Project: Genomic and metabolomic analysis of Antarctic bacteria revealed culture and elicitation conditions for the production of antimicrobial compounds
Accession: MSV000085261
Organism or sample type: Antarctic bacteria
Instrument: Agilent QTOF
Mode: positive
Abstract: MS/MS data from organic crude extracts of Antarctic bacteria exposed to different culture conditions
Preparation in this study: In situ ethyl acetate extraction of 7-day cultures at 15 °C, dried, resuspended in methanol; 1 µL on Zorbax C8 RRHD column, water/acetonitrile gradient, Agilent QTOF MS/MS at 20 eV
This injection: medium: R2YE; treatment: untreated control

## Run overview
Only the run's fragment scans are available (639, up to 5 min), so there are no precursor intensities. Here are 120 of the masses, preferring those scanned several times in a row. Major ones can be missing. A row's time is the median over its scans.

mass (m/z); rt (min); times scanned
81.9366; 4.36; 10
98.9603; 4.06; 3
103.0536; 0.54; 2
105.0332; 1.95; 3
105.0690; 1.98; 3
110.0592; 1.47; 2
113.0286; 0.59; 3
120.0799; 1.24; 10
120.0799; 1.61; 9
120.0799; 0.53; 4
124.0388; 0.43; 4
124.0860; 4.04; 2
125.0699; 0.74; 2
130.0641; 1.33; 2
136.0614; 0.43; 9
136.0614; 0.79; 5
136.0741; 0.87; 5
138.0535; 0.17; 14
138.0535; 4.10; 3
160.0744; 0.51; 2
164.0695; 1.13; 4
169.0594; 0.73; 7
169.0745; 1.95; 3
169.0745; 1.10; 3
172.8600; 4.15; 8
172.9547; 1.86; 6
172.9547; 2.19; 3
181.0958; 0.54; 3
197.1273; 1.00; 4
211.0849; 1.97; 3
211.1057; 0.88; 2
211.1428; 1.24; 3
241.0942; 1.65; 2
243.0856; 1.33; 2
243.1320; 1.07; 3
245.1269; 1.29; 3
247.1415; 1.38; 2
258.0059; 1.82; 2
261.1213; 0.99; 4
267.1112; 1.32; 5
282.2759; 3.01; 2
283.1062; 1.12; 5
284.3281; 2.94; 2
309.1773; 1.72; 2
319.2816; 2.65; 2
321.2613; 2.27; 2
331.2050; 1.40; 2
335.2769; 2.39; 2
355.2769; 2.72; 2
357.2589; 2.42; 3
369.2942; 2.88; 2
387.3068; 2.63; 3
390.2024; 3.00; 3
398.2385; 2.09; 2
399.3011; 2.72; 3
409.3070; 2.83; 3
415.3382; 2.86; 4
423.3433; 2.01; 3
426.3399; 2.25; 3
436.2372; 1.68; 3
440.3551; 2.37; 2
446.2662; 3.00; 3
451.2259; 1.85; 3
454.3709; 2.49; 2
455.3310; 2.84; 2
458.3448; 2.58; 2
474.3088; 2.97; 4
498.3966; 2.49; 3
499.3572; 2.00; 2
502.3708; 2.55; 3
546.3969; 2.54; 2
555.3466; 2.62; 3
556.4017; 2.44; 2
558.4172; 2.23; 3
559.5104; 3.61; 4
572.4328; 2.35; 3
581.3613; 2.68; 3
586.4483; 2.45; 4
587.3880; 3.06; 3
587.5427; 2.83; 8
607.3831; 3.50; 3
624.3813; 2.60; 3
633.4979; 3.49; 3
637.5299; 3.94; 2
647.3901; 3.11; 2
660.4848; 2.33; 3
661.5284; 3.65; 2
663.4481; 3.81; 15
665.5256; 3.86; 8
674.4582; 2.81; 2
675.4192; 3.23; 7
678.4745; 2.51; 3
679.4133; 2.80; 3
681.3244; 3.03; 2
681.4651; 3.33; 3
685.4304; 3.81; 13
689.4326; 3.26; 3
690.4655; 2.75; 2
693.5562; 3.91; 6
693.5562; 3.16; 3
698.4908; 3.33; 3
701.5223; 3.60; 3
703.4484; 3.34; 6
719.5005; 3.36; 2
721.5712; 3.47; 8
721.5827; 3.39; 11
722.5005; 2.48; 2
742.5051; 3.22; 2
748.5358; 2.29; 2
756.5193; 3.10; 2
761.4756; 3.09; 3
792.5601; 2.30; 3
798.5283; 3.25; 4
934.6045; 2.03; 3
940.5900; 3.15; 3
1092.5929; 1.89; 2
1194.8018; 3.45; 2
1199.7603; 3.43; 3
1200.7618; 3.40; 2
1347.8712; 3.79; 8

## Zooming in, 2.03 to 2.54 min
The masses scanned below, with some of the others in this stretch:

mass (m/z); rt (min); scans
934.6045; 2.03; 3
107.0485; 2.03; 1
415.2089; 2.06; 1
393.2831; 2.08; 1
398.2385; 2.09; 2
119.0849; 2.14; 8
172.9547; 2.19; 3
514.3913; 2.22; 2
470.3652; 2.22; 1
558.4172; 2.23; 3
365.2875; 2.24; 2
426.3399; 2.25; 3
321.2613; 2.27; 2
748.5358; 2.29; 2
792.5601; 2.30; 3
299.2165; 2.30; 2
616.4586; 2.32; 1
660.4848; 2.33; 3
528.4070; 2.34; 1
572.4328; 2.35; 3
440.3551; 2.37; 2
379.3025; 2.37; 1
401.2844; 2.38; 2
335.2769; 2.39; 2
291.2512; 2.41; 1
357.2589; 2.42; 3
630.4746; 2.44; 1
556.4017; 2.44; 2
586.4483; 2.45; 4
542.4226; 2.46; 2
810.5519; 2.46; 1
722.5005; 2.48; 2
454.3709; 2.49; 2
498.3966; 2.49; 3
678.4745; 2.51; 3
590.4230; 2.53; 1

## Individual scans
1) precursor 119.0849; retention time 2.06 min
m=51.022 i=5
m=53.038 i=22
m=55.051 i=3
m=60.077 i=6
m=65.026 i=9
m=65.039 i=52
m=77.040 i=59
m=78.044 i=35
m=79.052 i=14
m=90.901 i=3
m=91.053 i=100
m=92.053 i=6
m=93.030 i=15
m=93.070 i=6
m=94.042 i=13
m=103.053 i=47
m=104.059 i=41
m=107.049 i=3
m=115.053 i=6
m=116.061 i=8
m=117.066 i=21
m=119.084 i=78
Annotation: Ion formula C9H11+; adduct and structure open. Confidence 1.00. Class: Benzene and substituted derivatives.
Peaks:
- 51.022 C4H3+
- 53.038 C4H5+
- 65.039 C5H5+
- 77.040 C6H5+
- 91.053 C7H7+
- 93.070 C7H9+
- 103.053 C8H7+
- 119.084 C9H11+ (precursor)

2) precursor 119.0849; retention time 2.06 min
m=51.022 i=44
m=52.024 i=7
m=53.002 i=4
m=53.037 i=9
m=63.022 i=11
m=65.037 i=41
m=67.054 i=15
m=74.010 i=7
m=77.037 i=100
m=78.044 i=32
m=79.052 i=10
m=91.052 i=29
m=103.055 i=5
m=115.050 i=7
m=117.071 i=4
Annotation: Ion formula C9H11+; adduct and structure open. Confidence 0.99.
Peaks:
- 51.022 C4H3+
- 53.037 C4H5+
- 63.022 C5H3+
- 65.037 C5H5+
- 67.054 C5H7+
- 77.037 C6H5+
- 103.055 C8H7+

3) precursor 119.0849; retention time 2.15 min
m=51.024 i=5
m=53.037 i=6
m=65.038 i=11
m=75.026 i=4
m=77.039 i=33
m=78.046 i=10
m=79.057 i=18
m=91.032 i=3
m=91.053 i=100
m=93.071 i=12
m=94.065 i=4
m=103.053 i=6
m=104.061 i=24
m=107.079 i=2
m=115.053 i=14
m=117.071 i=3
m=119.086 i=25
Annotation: Ion formula C9H11+; adduct and structure open. Confidence 1.00. Class: Benzene and substituted derivatives.
Peaks:
- 51.024 C4H3+
- 53.037 C4H5+
- 65.038 C5H5+
- 77.039 C6H5+
- 91.053 C7H7+
- 103.053 C8H7+
- 119.086 C9H11+ (precursor)

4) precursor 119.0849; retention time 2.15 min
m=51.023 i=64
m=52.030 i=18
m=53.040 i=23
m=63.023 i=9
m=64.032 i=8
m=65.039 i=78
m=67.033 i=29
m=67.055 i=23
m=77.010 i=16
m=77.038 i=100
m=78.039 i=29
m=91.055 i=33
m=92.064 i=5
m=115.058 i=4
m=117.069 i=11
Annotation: Ion formula C9H11+; adduct and structure open. Confidence 0.99.
Peaks:
- 51.023 C4H3+
- 53.040 C4H5+
- 63.023 C5H3+
- 65.039 C5H5+
- 67.055 C5H7+
- 77.038 C6H5+
- 91.055 C7H7+

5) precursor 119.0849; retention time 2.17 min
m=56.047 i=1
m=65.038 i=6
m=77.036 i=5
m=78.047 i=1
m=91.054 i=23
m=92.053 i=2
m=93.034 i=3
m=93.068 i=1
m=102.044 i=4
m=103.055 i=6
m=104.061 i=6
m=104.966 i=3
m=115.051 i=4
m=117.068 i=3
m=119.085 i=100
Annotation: Ion formula C9H11+; adduct and structure open. Confidence 1.00. Class: Benzene and substituted derivatives.
Peaks:
- 65.038 C5H5+
- 91.054 C7H7+
- 103.055 C8H7+
- 119.085 C9H11+ (precursor)

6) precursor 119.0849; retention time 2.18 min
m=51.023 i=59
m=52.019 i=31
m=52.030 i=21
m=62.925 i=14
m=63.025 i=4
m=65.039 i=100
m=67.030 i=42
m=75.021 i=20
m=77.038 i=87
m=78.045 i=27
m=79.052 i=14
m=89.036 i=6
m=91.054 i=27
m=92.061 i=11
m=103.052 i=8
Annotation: Ion formula C9H11+; adduct and structure open. Confidence 0.99.
Peaks:
- 51.023 C4H3+
- 65.039 C5H5+
- 77.038 C6H5+
- 91.054 C7H7+
- 103.052 C8H7+

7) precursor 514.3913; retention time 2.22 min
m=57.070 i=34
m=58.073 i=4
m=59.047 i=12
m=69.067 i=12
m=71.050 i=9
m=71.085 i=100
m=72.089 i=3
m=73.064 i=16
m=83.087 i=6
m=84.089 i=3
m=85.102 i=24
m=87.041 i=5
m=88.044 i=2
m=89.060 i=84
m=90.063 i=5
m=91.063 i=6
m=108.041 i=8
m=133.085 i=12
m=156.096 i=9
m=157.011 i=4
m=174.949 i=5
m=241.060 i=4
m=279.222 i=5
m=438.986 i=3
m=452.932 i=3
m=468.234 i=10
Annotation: Likely formula C25H52O9 ([M+NH4]+, ion C25H56NO9+). Confidence 0.92. Class: Organooxygen compounds.
Peaks:
- 57.070 C4H9+
- 71.050 C4H7O+
- 71.085 C5H11+
- 73.064 C4H9O+
- 83.087 C6H11+
- 85.102 C6H13+
- 89.060 C4H9O2+
- 133.085 C6H13O3+
Possible structures for C25H52O9 [M+NH4]+ (probability):
- CCCCCCCCCOCCOCCOCCOCCOCCOCCOCCOCCO 46%
- CC(C)CCCCCCOCCOCCOCCOCCOCCOCCOCCOCCO (in silico) 3%
- none of these 51%

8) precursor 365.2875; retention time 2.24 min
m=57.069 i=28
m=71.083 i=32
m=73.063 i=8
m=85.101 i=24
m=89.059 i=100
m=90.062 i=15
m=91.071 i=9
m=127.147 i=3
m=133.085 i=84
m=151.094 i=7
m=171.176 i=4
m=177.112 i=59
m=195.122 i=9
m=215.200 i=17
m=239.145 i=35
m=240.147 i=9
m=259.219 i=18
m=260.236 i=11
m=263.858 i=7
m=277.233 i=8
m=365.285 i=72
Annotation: Likely formula C19H40O6 ([M+H]+, ion C19H41O6+). Confidence 0.97. Class: Organooxygen compounds.
Peaks:
- 57.069 C4H9+
- 73.063 C4H9O+
- 85.101 C6H13+
- 89.059 C4H9O2+
- 133.085 C6H13O3+
- 177.112 C8H17O4+
- 195.122 C8H19O5+
- 215.200 C13H27O2+
- 365.285 C19H41O6+ (precursor)

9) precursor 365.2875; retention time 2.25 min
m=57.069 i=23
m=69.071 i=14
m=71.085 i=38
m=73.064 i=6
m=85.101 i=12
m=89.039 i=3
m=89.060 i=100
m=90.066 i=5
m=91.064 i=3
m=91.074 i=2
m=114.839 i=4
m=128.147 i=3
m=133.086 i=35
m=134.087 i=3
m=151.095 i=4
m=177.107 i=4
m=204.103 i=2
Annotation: Likely formula C19H40O6 ([M+H]+, ion C19H41O6+). Confidence 0.97. Class: Organooxygen compounds.
Peaks:
- 57.069 C4H9+
- 69.071 C5H9+
- 71.085 C5H11+
- 73.064 C4H9O+
- 85.101 C6H13+
- 89.060 C4H9O2+
- 133.086 C6H13O3+

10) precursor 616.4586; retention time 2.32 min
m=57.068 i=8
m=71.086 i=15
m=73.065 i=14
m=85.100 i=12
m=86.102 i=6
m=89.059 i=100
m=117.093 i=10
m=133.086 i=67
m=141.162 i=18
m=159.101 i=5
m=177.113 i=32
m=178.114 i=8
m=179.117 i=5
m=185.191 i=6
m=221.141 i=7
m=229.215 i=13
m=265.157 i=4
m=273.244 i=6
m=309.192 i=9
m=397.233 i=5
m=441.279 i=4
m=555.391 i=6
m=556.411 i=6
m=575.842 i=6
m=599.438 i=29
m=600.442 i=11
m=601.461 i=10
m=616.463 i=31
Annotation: Likely formula C30H62O11 ([M+NH4]+, ion C30H66NO11+). Confidence 0.94. Class: Organooxygen compounds.
Peaks:
- 71.086 C5H11+
- 73.065 C4H9O+
- 85.100 C6H13+
- 89.059 C4H9O2+
- 133.086 C6H13O3+
- 141.162 C10H21+
- 159.101 C8H15O3+
- 177.113 C8H17O4+
- 185.191 C12H25O+
- 229.215 C14H29O2+
- 273.244 C16H33O3+
- 599.438 C30H63O11+
- 616.463 C30H66NO11+ (precursor)
Possible structures for C30H62O11 [M+NH4]+ (probability):
- CCCCCCCCCCOCCOCCOCCOCCOCCOCCOCCOCCOCCOCCO 46%
- none of these 54%

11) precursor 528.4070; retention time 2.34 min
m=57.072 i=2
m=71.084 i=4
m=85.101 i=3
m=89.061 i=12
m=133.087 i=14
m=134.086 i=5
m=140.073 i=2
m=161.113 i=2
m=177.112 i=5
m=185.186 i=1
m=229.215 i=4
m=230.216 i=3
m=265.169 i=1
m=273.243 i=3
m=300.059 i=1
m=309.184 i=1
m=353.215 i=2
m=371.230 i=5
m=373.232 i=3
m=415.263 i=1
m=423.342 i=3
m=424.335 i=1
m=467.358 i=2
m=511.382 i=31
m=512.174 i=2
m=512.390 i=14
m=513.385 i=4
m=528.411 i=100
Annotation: Likely formula C26H54O9 ([M+NH4]+, ion C26H58NO9+). Confidence 0.92.
Peaks:
- 71.084 C5H11+
- 85.101 C6H13+
- 89.061 C4H9O2+
- 133.087 C6H13O3+
- 177.112 C8H17O4+
- 229.215 C14H29O2+
- 273.243 C16H33O3+
- 371.230 C16H35O9+
- 467.358 C24H51O8+
- 511.382 C26H55O9+
- 528.411 C26H58NO9+ (precursor)
Possible structures for C26H54O9 [M+NH4]+ (probability):
- CCCCCCCCCCOCCOCCOCCOCCOCCOCCOCCOCCO 49%
- CC(C)CCCCCCCOCCOCCOCCOCCOCCOCCOCCOCCO 5%
- none of these 46%

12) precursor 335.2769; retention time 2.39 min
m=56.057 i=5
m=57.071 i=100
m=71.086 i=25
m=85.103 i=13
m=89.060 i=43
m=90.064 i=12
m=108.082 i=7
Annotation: Likely formula C18H38O5 ([M+H]+, ion C18H39O5+). Confidence 0.98. Class: Organooxygen compounds.
Peaks:
- 57.071 C4H9+
- 71.086 C5H11+
Possible structures for C18H38O5 [M+H]+ (probability):
- 2-[2-[2-(2-decoxyethoxy)ethoxy]ethoxy]ethanol, CCCCCCCCCCOCCOCCOCCOCCO 46%
- 2-[2-[2-[2-(3-methylnonoxy)ethoxy]ethoxy]ethoxy]ethanol, CCCCCCC(C)CCOCCOCCOCCOCCO 6%
- none of these 48%

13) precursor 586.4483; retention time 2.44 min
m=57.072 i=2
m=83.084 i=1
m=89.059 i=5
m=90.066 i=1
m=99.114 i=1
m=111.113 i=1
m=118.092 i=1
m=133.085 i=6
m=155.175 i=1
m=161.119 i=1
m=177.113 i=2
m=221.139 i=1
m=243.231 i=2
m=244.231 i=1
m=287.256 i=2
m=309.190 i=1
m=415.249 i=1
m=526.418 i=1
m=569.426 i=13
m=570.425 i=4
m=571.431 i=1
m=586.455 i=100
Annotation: Ion formula C29H64NO10+; adduct and structure open. Confidence 0.95.
Peaks:
- 83.084 C6H11+
- 89.059 C4H9O2+
- 133.085 C6H13O3+
- 177.113 C8H17O4+
- 221.139 C10H21O5+
- 243.231 C15H31O2+
- 287.256 C17H35O3+
- 309.190 C14H29O7+
- 415.249 C18H39O10+
- 569.426 C29H61O10+
- 570.425 C28H60NO10+
- 586.455 C29H64NO10+ (precursor)

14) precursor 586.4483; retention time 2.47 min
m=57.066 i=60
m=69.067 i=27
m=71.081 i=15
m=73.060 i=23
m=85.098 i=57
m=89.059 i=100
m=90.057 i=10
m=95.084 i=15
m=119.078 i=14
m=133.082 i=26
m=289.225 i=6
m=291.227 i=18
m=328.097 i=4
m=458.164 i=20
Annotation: Ion formula C29H64NO10+; adduct and structure open. This scan alone may not settle the call. Some main peaks are unassigned, so the spectrum may be mixed.

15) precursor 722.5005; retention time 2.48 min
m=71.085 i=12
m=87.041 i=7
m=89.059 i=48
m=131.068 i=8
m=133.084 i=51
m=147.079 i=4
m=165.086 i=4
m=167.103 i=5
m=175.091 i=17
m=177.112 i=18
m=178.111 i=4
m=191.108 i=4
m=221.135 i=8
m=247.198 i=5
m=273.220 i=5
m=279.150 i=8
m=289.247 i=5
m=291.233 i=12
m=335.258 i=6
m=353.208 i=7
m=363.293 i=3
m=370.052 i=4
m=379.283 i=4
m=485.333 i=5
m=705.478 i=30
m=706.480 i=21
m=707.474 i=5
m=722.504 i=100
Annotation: [M+NH4]+ of C37H68O12, probably CCCCCCCCCc1ccc(OCCOCCOCCOCCOCCOCCOCCOCCOCCOCCOCCO)cc1. Confidence 0.71. Class: Phenol ethers.
Peaks:
- 71.085 C5H11+ from *CCCCC
- 89.059 C4H9O2+ from *CCOCCO
- 133.084 C6H13O3+ from *CCOCCOCCO
- 147.079 C10H11O+
- 177.112 C8H17O4+ from *CCOCCOCCOCCO
- 273.220 C19H29O+
- 291.233 C19H31O2+ from *CCOCCOc1ccc(CCCCCCCCC)cc1
- 335.258 C21H35O3+ from *CCOCCOCCOc1ccc(CCCCCCCCC)cc1
- 353.208 C23H29O3+
- 379.283 C23H39O4+ from *CCOCCOCCOCCOc1ccc(CCCCCCCCC)cc1
- 705.478 C37H69O12+
- 722.504 C37H72NO12+ (precursor)
Possible structures for C37H68O12 [M+NH4]+ (probability):
- CCCCCCCCCc1ccc(OCCOCCOCCOCCOCCOCCOCCOCCOCCOCCOCCO)cc1 71%
- none of these 29%

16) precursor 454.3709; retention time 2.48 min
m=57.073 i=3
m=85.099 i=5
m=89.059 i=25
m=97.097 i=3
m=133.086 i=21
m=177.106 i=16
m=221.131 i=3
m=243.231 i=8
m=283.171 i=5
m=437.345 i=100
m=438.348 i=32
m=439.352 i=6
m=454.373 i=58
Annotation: Likely formula C23H48O7 ([M+NH4]+, ion C23H52NO7+). Confidence 0.97.
Peaks:
- 85.099 C6H13+
- 89.059 C4H9O2+
- 133.086 C6H13O3+
- 243.231 C15H31O2+
- 437.345 C23H49O7+
- 454.373 C23H52NO7+ (precursor)
Possible structures for C23H48O7 [M+NH4]+ (probability):
- CCCCCCCCCCCOCCOCCOCCOCCOCCOCCO 50%
- none of these 50%

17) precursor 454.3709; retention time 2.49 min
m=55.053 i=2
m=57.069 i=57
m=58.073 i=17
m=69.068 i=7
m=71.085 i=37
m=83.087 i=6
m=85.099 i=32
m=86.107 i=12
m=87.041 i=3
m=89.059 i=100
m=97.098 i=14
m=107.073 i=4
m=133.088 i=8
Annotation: [M+NH4]+ of C23H48O7; a weak lead is CCCCCCCCCCCOCCOCCOCCOCCOCCOCCO or something close to it. Confidence 0.52. Class: Organooxygen compounds.
Peaks:
- 57.069 C4H9+
- 71.085 C5H11+
- 85.099 C6H13+
- 89.059 C4H9O2+

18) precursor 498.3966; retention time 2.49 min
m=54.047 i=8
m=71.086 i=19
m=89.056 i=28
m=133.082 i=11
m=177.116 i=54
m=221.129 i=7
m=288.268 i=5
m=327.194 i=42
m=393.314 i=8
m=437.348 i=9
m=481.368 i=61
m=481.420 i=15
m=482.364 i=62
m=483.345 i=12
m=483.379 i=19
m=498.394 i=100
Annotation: Best ion formula, uncertain: C25H56NO8+. This scan alone may not settle the call.

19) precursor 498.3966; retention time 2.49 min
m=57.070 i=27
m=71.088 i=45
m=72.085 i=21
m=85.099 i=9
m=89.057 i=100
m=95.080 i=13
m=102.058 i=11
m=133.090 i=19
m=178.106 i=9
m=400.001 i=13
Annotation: Ion formula C25H56NO8+; adduct and structure open. This scan alone may not settle the call. Some main peaks are unassigned, so the spectrum may be mixed.

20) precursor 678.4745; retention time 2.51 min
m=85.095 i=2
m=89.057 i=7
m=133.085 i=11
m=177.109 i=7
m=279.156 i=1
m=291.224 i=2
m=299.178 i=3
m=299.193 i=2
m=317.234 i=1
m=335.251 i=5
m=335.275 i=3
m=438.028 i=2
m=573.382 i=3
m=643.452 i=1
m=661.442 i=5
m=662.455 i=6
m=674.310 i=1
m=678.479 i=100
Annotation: Best ion formula, uncertain: C35H68NO11+. This scan alone may not settle the call.

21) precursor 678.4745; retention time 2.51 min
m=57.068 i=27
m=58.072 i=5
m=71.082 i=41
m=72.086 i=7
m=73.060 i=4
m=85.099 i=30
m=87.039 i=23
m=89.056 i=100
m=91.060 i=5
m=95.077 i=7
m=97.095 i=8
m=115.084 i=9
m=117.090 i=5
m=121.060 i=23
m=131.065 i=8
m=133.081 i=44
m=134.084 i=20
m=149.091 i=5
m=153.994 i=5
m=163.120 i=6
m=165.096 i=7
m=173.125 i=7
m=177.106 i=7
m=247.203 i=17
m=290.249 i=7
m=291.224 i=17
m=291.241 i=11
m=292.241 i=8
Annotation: Best ion formula, uncertain: C35H68NO11+. This scan alone may not settle the call. Some main peaks are unassigned, so the spectrum may be mixed.

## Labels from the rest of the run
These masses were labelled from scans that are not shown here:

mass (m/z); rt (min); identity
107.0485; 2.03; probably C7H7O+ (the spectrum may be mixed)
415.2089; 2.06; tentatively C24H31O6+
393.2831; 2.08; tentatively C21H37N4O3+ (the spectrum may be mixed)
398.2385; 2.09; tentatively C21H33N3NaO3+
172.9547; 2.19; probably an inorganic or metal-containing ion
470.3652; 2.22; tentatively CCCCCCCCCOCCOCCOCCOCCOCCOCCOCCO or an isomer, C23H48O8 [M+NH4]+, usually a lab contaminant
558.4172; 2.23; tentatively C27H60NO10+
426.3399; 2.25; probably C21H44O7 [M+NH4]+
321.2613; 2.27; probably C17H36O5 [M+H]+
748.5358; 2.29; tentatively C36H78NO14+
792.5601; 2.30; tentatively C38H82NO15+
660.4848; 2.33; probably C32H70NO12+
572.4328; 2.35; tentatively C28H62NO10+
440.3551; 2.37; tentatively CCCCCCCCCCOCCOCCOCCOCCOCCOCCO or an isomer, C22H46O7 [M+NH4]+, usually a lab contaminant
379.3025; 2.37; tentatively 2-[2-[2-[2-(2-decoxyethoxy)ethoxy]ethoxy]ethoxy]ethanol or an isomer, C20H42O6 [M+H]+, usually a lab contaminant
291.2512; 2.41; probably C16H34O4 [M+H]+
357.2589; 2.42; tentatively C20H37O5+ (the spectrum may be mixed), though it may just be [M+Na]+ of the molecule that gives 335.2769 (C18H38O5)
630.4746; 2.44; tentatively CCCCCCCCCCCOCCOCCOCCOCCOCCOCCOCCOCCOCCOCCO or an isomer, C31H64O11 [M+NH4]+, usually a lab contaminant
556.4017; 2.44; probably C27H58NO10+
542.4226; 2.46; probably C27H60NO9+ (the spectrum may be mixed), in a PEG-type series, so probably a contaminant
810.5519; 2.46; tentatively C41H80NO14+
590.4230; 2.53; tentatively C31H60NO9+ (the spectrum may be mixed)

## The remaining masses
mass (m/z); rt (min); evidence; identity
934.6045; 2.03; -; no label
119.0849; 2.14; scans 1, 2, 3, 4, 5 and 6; C9H11+
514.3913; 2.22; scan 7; probably C25H52O9 [M+NH4]+
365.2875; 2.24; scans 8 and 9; probably C19H40O6 [M+H]+
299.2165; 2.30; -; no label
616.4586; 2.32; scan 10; probably C30H62O11 [M+NH4]+
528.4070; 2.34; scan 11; probably C26H54O9 [M+NH4]+
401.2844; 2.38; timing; probably [M+Na]+ of the molecule that gives 379.3025 (C20H42O6), usually a lab contaminant
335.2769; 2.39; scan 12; probably C18H38O5 [M+H]+
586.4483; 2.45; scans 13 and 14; C29H64NO10+, in a PEG-type series, so probably a contaminant
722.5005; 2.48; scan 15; likely CCCCCCCCCc1ccc(OCCOCCOCCOCCOCCOCCOCCOCCOCCOCCOCCO)cc1, C37H68O12 [M+NH4]+, usually a lab contaminant
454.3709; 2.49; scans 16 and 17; tentatively CCCCCCCCCCCOCCOCCOCCOCCOCCOCCO or an isomer, C23H48O7 [M+NH4]+, usually a lab contaminant
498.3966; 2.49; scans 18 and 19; tentatively C25H56NO8+, in a PEG-type series, so probably a contaminant
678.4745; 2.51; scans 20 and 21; tentatively C35H68NO11+

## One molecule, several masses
- At 2.37 min, 2 masses probably come from one molecule, tentatively 2-[2-[2-[2-(2-decoxyethoxy)ethoxy]ethoxy]ethoxy]ethanol or an isomer (C20H42O6), usually a lab contaminant: 379.3025 [M+H]+ and 401.2844 [M+Na]+.